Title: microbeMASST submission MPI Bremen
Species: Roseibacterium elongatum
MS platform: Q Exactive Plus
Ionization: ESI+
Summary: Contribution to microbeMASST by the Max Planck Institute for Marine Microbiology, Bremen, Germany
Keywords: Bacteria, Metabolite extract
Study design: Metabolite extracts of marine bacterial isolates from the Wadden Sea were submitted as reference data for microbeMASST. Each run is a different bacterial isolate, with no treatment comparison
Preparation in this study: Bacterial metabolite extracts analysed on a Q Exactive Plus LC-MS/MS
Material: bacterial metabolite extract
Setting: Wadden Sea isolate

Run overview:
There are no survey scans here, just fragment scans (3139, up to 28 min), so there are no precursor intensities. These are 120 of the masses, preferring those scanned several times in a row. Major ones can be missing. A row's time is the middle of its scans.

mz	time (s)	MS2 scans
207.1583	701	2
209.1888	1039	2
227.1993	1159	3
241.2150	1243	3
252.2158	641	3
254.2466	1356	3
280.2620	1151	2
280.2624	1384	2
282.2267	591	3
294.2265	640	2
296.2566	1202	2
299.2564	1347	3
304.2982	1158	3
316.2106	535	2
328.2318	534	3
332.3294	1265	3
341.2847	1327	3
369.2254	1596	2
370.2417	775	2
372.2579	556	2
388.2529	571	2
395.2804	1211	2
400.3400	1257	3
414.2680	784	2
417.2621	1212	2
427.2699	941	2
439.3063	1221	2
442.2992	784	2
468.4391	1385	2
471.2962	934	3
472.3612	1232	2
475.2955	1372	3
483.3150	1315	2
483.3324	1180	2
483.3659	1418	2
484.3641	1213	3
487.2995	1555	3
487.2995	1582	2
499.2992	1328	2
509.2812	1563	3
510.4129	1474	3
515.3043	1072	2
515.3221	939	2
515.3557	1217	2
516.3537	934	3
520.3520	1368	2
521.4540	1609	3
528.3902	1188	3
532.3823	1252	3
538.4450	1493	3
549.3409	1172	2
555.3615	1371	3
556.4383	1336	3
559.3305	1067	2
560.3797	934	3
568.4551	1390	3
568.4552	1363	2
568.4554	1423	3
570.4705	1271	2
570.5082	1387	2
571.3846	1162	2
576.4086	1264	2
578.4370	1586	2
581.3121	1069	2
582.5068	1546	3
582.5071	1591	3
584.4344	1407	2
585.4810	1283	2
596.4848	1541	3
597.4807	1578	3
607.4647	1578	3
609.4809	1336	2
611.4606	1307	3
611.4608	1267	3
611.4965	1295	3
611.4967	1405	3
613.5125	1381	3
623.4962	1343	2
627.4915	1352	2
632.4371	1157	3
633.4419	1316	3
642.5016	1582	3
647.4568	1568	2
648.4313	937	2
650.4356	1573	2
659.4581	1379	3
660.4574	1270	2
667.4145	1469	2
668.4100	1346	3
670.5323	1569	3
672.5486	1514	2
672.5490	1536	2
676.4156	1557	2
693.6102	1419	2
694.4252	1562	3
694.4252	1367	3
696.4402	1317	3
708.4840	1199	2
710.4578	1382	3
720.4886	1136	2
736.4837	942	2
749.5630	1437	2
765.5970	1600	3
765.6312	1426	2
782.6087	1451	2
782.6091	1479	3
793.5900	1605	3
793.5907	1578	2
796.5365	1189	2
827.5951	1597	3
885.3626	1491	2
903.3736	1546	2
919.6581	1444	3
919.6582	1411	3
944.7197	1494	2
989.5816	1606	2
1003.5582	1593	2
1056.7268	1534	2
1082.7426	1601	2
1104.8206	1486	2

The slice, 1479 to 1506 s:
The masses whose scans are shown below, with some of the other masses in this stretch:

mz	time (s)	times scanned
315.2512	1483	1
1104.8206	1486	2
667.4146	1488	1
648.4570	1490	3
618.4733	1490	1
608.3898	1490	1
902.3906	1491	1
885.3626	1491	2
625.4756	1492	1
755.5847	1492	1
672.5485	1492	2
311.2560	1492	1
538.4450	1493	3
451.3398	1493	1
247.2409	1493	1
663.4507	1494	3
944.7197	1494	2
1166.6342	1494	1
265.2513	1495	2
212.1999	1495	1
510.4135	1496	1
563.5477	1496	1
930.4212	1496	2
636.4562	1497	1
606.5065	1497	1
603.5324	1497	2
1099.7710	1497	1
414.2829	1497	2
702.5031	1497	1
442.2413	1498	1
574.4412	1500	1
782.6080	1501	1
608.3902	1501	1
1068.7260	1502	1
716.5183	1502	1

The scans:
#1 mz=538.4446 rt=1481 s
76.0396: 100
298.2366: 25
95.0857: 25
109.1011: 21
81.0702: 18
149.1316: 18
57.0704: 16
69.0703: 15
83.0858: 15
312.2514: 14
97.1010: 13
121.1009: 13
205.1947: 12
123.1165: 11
Tentatively CCCCCC=CCCCCCCCC(=O)OC(CCCCCCC)CCCCCCC(=O)NCC(=O)O or a related isomer (C32H59NO5, [M+H]+). Class: Carboxylic acids and derivatives.
Peak formulas, by exact mass: 298.2366: C17H32NO3+; 205.1947: C15H25+; 149.1316: C11H17+; 121.1009: C9H13+; 109.1011: C8H13+; 97.1010: C7H13+; 95.0857: C7H11+; 83.0858: C6H11+; 81.0702: C6H9+; 76.0396: C2H6NO2+; 69.0703: C5H9+; 57.0704: C4H9+

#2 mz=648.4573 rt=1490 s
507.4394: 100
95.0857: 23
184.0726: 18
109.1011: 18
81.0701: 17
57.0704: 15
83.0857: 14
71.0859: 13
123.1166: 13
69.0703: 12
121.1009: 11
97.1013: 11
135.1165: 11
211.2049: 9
Composition C34H67NO8P+; not identified further. Class: Glycerophospholipids.
Peak formulas, by exact mass: 507.4394: C32H59O4+; 211.2049: C14H27O+; 184.0726: C5H15NO4P+; 135.1165: C10H15+; 121.1009: C9H13+; 109.1011: C8H13+; 97.1013: C7H13+; 95.0857: C7H11+; 83.0857: C6H11+; 81.0701: C6H9+; 71.0859: C5H11+; 69.0703: C5H9+; 57.0704: C4H9+

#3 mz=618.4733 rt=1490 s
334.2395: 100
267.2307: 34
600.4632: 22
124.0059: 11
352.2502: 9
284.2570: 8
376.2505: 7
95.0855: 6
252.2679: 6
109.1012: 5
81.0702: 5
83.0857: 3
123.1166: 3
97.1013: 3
Ion C34H68NO6S+, likely [M+H]+ of C34H67NO6S; structure open.
Peak formulas, by exact mass: 600.4632: C34H66NO5S+ (loss of H2O); 376.2505: C19H38NO4S+; 352.2502: C17H38NO4S+; 334.2395: C17H36NO3S+; 284.2570: C17H34NO2+; 267.2307: C17H31O2+; 252.2679: C17H34N+; 124.0059: C2H6NO3S+; 109.1012: C8H13+; 95.0855: C7H11+; 81.0702: C6H9+
Chance of each structure for C34H67NO6S [M+H]+: 0.10 CC(C)CCCCCCCCCCCC(=O)CC(=O)NC(CS(=O)(=O)O)C(O)CCCCCCCCCCCC(C)C (in silico); 0.90 not listed

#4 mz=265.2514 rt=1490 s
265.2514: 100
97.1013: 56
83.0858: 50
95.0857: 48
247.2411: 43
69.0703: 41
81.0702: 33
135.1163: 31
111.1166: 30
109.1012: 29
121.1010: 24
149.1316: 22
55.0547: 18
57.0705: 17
Composition C18H33O+; not identified further. Class: Fatty Acyls.
Peak formulas, by exact mass: 265.2514: C18H33O+ (precursor); 247.2411: C18H31+ (loss of H2O); 149.1316: C11H17+; 135.1163: C10H15+; 121.1010: C9H13+; 111.1166: C8H15+; 109.1012: C8H13+; 97.1013: C7H13+; 95.0857: C7H11+; 83.0858: C6H11+; 81.0702: C6H9+; 69.0703: C5H9+; 57.0705: C4H9+; 55.0547: C4H7+

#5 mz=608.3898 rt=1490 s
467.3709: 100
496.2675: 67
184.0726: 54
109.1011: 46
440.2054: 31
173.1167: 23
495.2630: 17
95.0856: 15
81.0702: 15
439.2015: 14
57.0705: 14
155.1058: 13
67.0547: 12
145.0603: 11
Composition C30H59NO9P+; not identified further. Class: Glycerophospholipids.
Peak formulas, by exact mass: 496.2675: C22H43NO9P+; 467.3709: C28H51O5+; 440.2054: C18H35NO9P+; 184.0726: C5H15NO4P+; 173.1167: C9H17O3+; 155.1058: C9H15O2+; 109.1011: C8H13+; 95.0856: C7H11+; 81.0702: C6H9+; 67.0547: C5H7+; 57.0705: C4H9+

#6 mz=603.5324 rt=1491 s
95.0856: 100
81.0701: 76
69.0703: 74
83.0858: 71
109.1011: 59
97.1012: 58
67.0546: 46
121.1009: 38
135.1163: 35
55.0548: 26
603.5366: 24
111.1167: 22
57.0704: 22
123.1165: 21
Composition C39H71O4+; not identified further. Class: Glycerolipids.
Peak formulas, by exact mass: 603.5366: C39H71O4+ (precursor); 135.1163: C10H15+; 121.1009: C9H13+; 111.1167: C8H15+; 109.1011: C8H13+; 97.1012: C7H13+; 95.0856: C7H11+; 83.0858: C6H11+; 81.0701: C6H9+; 69.0703: C5H9+; 67.0546: C5H7+; 57.0704: C4H9+; 55.0548: C4H7+

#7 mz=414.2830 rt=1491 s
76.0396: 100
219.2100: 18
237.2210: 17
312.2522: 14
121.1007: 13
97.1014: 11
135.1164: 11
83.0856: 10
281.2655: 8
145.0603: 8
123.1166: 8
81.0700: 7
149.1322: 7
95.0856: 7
Ion C22H40NO6+, likely [M+H]+ of C22H39NO6; structure open.
Peak formulas, by exact mass: 312.2522: C18H34NO3+; 237.2210: C16H29O+; 219.2100: C16H27+; 149.1322: C11H17+; 135.1164: C10H15+; 121.1007: C9H13+; 97.1014: C7H13+; 95.0856: C7H11+; 83.0856: C6H11+; 81.0700: C6H9+; 76.0396: C2H6NO2+

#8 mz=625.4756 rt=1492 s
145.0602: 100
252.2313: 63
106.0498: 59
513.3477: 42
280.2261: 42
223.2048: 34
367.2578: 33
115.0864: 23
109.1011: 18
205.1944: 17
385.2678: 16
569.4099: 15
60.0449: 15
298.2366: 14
Ion C35H65N2O7+, likely [M+H]+ of C35H64N2O7; structure open. Class: Carboxylic acids and derivatives.
Peak formulas, by exact mass: 385.2678: C20H37N2O5+; 367.2578: C20H35N2O4+; 298.2366: C17H32NO3+; 280.2261: C17H30NO2+; 252.2313: C16H30NO+; 223.2048: C15H27O+; 205.1944: C15H25+; 145.0602: C5H9N2O3+; 115.0864: C5H11N2O+; 109.1011: C8H13+; 106.0498: C3H8NO3+; 60.0449: C2H6NO+
Chance of each structure for C35H64N2O7 [M+H]+: 0.18 CCCCCC=CCCCCCCCC(=O)OC(CCCCCCC)CCCCCCC(=O)NCC(=O)NC(CO)C(=O)O; 0.09 CC(C)CCCCCCCC=CCCC(=O)OC(CCCCCCCCCC(C)C)CC(=O)NCC(=O)NC(CO)C(=O)O (in silico); 0.73 not listed

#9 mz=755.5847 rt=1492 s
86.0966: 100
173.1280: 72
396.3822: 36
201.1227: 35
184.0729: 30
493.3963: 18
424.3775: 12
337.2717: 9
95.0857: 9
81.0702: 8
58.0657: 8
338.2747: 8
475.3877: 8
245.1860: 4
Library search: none. Ranked ion formulas (unconfirmed): C41H79N4O8+ 0.22. Low-mass fragments fit 95.0857 C7H11+, 86.0966 C5H12N+, 81.0702 C6H9+, 58.0657 C3H8N+.

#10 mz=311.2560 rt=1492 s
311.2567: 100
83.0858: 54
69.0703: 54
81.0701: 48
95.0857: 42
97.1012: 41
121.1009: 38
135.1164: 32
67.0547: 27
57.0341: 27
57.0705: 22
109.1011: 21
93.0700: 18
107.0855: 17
Composition C19H35O3+; not identified further. Class: Glycerolipids.
Peak formulas, by exact mass: 311.2567: C19H35O3+ (precursor); 135.1164: C10H15+; 121.1009: C9H13+; 109.1011: C8H13+; 107.0855: C8H11+; 97.1012: C7H13+; 95.0857: C7H11+; 93.0700: C7H9+; 83.0858: C6H11+; 81.0701: C6H9+; 69.0703: C5H9+; 67.0547: C5H7+; 57.0705: C4H9+; 57.0341: C3H5O+

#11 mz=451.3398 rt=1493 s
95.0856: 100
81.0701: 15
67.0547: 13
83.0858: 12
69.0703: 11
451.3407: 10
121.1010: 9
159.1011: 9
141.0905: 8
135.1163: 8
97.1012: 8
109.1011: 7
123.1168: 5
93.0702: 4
Composition C27H47O5+; not identified further.
Peak formulas, by exact mass: 451.3407: C27H47O5+ (precursor); 159.1011: C8H15O3+; 141.0905: C8H13O2+; 135.1163: C10H15+; 121.1010: C9H13+; 109.1011: C8H13+; 97.1012: C7H13+; 95.0856: C7H11+; 93.0702: C7H9+; 83.0858: C6H11+; 81.0701: C6H9+; 69.0703: C5H9+; 67.0547: C5H7+

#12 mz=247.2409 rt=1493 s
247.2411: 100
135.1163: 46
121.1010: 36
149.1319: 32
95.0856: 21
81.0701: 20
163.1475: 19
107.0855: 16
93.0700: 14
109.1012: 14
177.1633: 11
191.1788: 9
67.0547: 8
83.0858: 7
Composition C18H31+; not identified further.
Peak formulas, by exact mass: 247.2411: C18H31+ (precursor); 191.1788: C14H23+ (loss of C4H8); 177.1633: C13H21+ (loss of C5H10); 163.1475: C12H19+ (loss of C6H12); 149.1319: C11H17+ (loss of C7H14); 135.1163: C10H15+; 121.1010: C9H13+; 109.1012: C8H13+; 107.0855: C8H11+; 95.0856: C7H11+; 93.0700: C7H9+; 83.0858: C6H11+; 81.0701: C6H9+; 67.0547: C5H7+

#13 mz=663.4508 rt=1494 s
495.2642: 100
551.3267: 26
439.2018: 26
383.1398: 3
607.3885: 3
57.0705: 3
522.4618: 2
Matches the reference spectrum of Tris(2,4-di-tert-butylphenyl)phosphate. Formula C42H63O4P, ion [M+H]+, structure CC(C)(C)c1ccc(OP(=O)(Oc2ccc(C(C)(C)C)cc2C(C)(C)C)Oc2ccc(C(C)(C)C)cc2C(C)(C)C)c(C(C)(C)C)c1. (Organic acids and derivatives > Organic phosphoric acids and derivatives).
Peak formulas, by exact mass: 607.3885: C38H56O4P+ (loss of C4H8); 551.3267: C34H48O4P+; 495.2642: C30H40O4P+; 439.2018: C26H32O4P+; 383.1398: C22H24O4P+

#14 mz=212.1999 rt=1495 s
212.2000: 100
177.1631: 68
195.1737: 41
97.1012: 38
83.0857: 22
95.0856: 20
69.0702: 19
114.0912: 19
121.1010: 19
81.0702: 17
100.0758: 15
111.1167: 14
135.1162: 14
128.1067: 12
Composition C13H26NO+; not identified further.
Peak formulas, by exact mass: 212.2000: C13H26NO+ (precursor); 195.1737: C13H23O+ (loss of NH3); 177.1631: C13H21+ (loss of H2O + NH3); 135.1162: C10H15+; 128.1067: C7H14NO+ (loss of C6H12); 114.0912: C6H12NO+ (loss of C7H14); 111.1167: C8H15+; 100.0758: C5H10NO+; 97.1012: C7H13+; 95.0856: C7H11+; 83.0857: C6H11+; 81.0702: C6H9+; 69.0702: C5H9+

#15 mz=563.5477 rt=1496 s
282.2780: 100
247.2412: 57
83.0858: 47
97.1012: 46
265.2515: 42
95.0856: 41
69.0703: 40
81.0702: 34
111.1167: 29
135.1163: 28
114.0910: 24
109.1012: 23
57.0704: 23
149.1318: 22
Composition C36H71N2O2+; not identified further.
Peak formulas, by exact mass: 282.2780: C18H36NO+; 265.2515: C18H33O+; 247.2412: C18H31+; 149.1318: C11H17+; 135.1163: C10H15+; 114.0910: C6H12NO+; 111.1167: C8H15+; 109.1012: C8H13+; 97.1012: C7H13+; 95.0856: C7H11+; 83.0858: C6H11+; 81.0702: C6H9+; 69.0703: C5H9+; 57.0704: C4H9+

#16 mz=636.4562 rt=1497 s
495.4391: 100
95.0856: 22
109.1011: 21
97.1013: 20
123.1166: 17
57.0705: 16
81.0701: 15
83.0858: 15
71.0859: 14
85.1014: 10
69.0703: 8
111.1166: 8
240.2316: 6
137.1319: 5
Level 3: PE 28:0 | C33H66NO8P | [M+H]+. Sum composition; the individual chains are not resolved.
Peak formulas, by exact mass: 495.4391: C31H59O4+; 240.2316: C15H30NO+; 137.1319: C10H17+; 111.1166: C8H15+; 109.1011: C8H13+; 97.1013: C7H13+; 95.0856: C7H11+; 85.1014: C6H13+; 83.0858: C6H11+; 81.0701: C6H9+; 71.0859: C5H11+; 69.0703: C5H9+; 57.0705: C4H9+

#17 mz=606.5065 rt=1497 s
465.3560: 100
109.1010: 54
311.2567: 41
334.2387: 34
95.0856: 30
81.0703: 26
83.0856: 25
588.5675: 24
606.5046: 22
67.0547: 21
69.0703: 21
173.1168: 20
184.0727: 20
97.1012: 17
Best ion formula, uncertain: C37H68NO5+.
Peak formulas, by exact mass: 606.5046: C37H68NO5+ (precursor); 465.3560: C28H49O5+; 334.2387: C20H32NO3+; 311.2567: C19H35O3+; 173.1168: C9H17O3+; 109.1010: C8H13+; 97.1012: C7H13+; 95.0856: C7H11+; 83.0856: C6H11+; 81.0703: C6H9+; 69.0703: C5H9+; 67.0547: C5H7+

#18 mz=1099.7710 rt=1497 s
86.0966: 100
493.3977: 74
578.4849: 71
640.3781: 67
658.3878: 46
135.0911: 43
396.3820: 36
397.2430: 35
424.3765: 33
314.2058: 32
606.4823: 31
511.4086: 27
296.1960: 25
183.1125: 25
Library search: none. No confident formula. Low-mass fragments fit 135.0911 C8H11N2+, 86.0966 C5H12N+. Possible markers: 86.0966 (leucine or isoleucine immonium).

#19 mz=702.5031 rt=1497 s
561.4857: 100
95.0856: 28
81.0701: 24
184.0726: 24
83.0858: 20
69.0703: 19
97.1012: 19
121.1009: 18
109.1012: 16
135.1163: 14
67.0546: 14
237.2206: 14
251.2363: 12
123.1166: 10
Composition C38H73NO8P+; not identified further. Class: Glycerophospholipids.
Peak formulas, by exact mass: 561.4857: C36H65O4+; 251.2363: C17H31O+; 237.2206: C16H29O+; 184.0726: C5H15NO4P+; 135.1163: C10H15+; 121.1009: C9H13+; 109.1012: C8H13+; 97.1012: C7H13+; 95.0856: C7H11+; 83.0858: C6H11+; 81.0701: C6H9+; 69.0703: C5H9+; 67.0546: C5H7+

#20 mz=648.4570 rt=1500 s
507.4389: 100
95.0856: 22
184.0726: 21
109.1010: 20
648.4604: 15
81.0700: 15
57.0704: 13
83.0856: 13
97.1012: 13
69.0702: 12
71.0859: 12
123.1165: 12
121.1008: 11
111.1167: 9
Composition C34H67NO8P+; not identified further.
Peak formulas, by exact mass: 648.4604: C34H67NO8P+ (precursor); 507.4389: C32H59O4+; 184.0726: C5H15NO4P+; 121.1008: C9H13+; 111.1167: C8H15+; 109.1010: C8H13+; 97.1012: C7H13+; 95.0856: C7H11+; 83.0856: C6H11+; 81.0700: C6H9+; 71.0859: C5H11+; 69.0702: C5H9+; 57.0704: C4H9+

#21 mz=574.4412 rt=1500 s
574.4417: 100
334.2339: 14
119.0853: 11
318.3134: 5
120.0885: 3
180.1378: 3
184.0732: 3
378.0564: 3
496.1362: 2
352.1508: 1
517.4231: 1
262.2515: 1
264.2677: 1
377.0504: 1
Ion C33H61NNaO5+, likely [M+Na]+ of C33H61NO5; structure open. Class: Carboxylic acids and derivatives. Another ion of the same compound would help confirm this.
Peak formulas, by exact mass: 574.4417: C33H61NNaO5+ (precursor); 334.2339: C18H33NNaO3+; 318.3134: C20H41NNa+; 264.2677: C18H34N+; 180.1378: C11H18NO+; 119.0853: C9H11+

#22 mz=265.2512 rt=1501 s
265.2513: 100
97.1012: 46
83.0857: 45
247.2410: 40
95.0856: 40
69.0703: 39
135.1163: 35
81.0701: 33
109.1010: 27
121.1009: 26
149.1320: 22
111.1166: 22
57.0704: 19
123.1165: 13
Composition C18H33O+; not identified further. Class: Fatty Acyls.
Peak formulas, by exact mass: 265.2513: C18H33O+ (precursor); 247.2410: C18H31+ (loss of H2O); 149.1320: C11H17+; 135.1163: C10H15+; 121.1009: C9H13+; 111.1166: C8H15+; 109.1010: C8H13+; 97.1012: C7H13+; 95.0856: C7H11+; 83.0857: C6H11+; 81.0701: C6H9+; 69.0703: C5H9+; 57.0704: C4H9+

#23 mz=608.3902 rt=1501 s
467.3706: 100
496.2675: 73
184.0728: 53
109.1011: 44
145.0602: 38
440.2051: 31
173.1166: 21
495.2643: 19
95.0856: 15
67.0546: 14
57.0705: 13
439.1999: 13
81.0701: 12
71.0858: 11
Composition C30H59NO9P+; not identified further. Class: Glycerophospholipids.
Peak formulas, by exact mass: 496.2675: C22H43NO9P+; 467.3706: C28H51O5+; 440.2051: C18H35NO9P+; 184.0728: C5H15NO4P+; 173.1166: C9H17O3+; 109.1011: C8H13+; 95.0856: C7H11+; 81.0701: C6H9+; 71.0858: C5H11+; 67.0546: C5H7+; 57.0705: C4H9+

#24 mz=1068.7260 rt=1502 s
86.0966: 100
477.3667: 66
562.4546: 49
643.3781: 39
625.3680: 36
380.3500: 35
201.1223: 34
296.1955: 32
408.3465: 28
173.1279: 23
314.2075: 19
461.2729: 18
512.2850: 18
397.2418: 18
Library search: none. No confident formula. Low-mass fragments fit 86.0966 C5H12N+. Possible markers: 86.0966 (leucine or isoleucine immonium).

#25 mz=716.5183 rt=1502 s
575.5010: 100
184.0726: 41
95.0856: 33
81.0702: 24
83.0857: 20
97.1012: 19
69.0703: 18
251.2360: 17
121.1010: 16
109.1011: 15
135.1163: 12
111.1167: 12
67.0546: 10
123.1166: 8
Composition C39H75NO8P+; not identified further.
Peak formulas, by exact mass: 575.5010: C37H67O4+; 251.2360: C17H31O+; 184.0726: C5H15NO4P+; 135.1163: C10H15+; 121.1010: C9H13+; 111.1167: C8H15+; 109.1011: C8H13+; 97.1012: C7H13+; 95.0856: C7H11+; 83.0857: C6H11+; 81.0702: C6H9+; 69.0703: C5H9+; 67.0546: C5H7+

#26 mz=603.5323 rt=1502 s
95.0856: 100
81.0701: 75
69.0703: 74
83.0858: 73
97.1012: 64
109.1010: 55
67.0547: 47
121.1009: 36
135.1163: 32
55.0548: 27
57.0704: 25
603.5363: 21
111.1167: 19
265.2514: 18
Composition C39H71O4+; not identified further.
Peak formulas, by exact mass: 603.5363: C39H71O4+ (precursor); 265.2514: C18H33O+; 135.1163: C10H15+; 121.1009: C9H13+; 111.1167: C8H15+; 109.1010: C8H13+; 97.1012: C7H13+; 95.0856: C7H11+; 83.0858: C6H11+; 81.0701: C6H9+; 69.0703: C5H9+; 67.0547: C5H7+; 57.0704: C4H9+; 55.0548: C4H7+

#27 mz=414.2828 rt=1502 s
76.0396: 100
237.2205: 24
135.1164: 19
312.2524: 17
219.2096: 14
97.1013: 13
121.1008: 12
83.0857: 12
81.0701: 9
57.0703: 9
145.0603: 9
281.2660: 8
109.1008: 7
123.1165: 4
Ion C22H40NO6+, likely [M+H]+ of C22H39NO6; structure open. Class: Carboxylic acids and derivatives.
Peak formulas, by exact mass: 312.2524: C18H34NO3+; 237.2205: C16H29O+; 219.2096: C16H27+; 135.1164: C10H15+; 121.1008: C9H13+; 109.1008: C8H13+; 97.1013: C7H13+; 83.0857: C6H11+; 81.0701: C6H9+; 76.0396: C2H6NO2+; 57.0703: C4H9+

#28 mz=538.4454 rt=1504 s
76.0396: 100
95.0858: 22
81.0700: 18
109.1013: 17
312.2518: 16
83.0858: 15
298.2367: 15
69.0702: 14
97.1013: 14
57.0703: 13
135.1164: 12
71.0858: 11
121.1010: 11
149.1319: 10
Tentatively CCCCCC=CCCCCCCCC(=O)OC(CCCCCCC)CCCCCCC(=O)NCC(=O)O or a related isomer (C32H59NO5, [M+H]+). Class: Carboxylic acids and derivatives.
Peak formulas, by exact mass: 312.2518: C18H34NO3+; 298.2367: C17H32NO3+; 149.1319: C11H17+; 135.1164: C10H15+; 121.1010: C9H13+; 109.1013: C8H13+; 97.1013: C7H13+; 95.0858: C7H11+; 83.0858: C6H11+; 81.0700: C6H9+; 76.0396: C2H6NO2+; 71.0858: C5H11+; 69.0702: C5H9+; 57.0703: C4H9+

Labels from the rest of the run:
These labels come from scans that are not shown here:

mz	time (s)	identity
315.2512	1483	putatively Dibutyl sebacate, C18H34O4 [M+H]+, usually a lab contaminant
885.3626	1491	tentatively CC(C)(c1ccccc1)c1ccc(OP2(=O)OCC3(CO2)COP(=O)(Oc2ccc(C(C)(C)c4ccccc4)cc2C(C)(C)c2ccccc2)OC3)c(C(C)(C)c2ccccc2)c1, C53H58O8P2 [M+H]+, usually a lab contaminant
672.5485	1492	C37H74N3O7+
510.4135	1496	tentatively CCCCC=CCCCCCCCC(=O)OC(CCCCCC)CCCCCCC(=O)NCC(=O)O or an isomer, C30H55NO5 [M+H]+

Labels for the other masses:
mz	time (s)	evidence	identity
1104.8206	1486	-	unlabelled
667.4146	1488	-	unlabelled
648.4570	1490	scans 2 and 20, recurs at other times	C34H67NO8P+ (perhaps background, or a peak's tail)
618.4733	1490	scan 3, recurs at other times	probably C34H67NO6S [M+H]+ (perhaps background, or a peak's tail)
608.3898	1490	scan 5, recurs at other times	C30H59NO9P+ (perhaps background, or a peak's tail)
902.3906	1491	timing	probably [M+NH4]+ of the molecule that gives 885.3626 (C53H58O8P2), usually a lab contaminant
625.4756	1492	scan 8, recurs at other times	probably C35H64N2O7 [M+H]+ (perhaps background, or a peak's tail)
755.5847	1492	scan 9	unlabelled
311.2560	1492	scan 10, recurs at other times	C19H35O3+ (perhaps background, or a peak's tail)
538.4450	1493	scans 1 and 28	tentatively CCCCCC=CCCCCCCCC(=O)OC(CCCCCCC)CCCCCCC(=O)NCC(=O)O or an isomer, C32H59NO5 [M+H]+
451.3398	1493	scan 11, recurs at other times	C27H47O5+ (perhaps background, or a peak's tail)
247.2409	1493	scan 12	C18H31+
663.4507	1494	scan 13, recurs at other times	putatively Tris(2,4-di-tert-butylphenyl)phosphate, C42H63O4P [M+H]+, usually a lab contaminant (perhaps background, or a peak's tail)
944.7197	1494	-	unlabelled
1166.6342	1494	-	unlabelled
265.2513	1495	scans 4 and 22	C18H33O+
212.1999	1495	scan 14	C13H26NO+
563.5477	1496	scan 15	C36H71N2O2+
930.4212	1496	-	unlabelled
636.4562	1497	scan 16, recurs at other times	PE 28:0, C33H66NO8P [M+H]+ (perhaps background, or a peak's tail)
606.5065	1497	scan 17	tentatively C37H68NO5+
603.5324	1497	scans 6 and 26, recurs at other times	C39H71O4+ (perhaps background, or a peak's tail)
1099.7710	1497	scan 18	unlabelled
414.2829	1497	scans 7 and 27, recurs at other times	probably C22H39NO6 [M+H]+ (perhaps background, or a peak's tail)
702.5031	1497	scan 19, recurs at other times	C38H73NO8P+ (perhaps background, or a peak's tail)
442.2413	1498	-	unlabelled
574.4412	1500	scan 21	probably C33H61NO5 [M+Na]+
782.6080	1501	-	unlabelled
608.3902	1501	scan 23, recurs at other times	C30H59NO9P+ (perhaps background, or a peak's tail)
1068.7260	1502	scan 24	unlabelled
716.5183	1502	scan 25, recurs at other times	C39H75NO8P+ (perhaps background, or a peak's tail)

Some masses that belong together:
- At 1491 s, 2 masses probably come from one molecule, tentatively CC(C)(c1ccccc1)c1ccc(OP2(=O)OCC3(CO2)COP(=O)(Oc2ccc(C(C)(C)c4ccccc4)cc2C(C)(C)c2ccccc2)OC3)c(C(C)(C)c2ccccc2)c1 (C53H58O8P2), usually a lab contaminant: 885.3626 [M+H]+ and 902.3906 [M+NH4]+.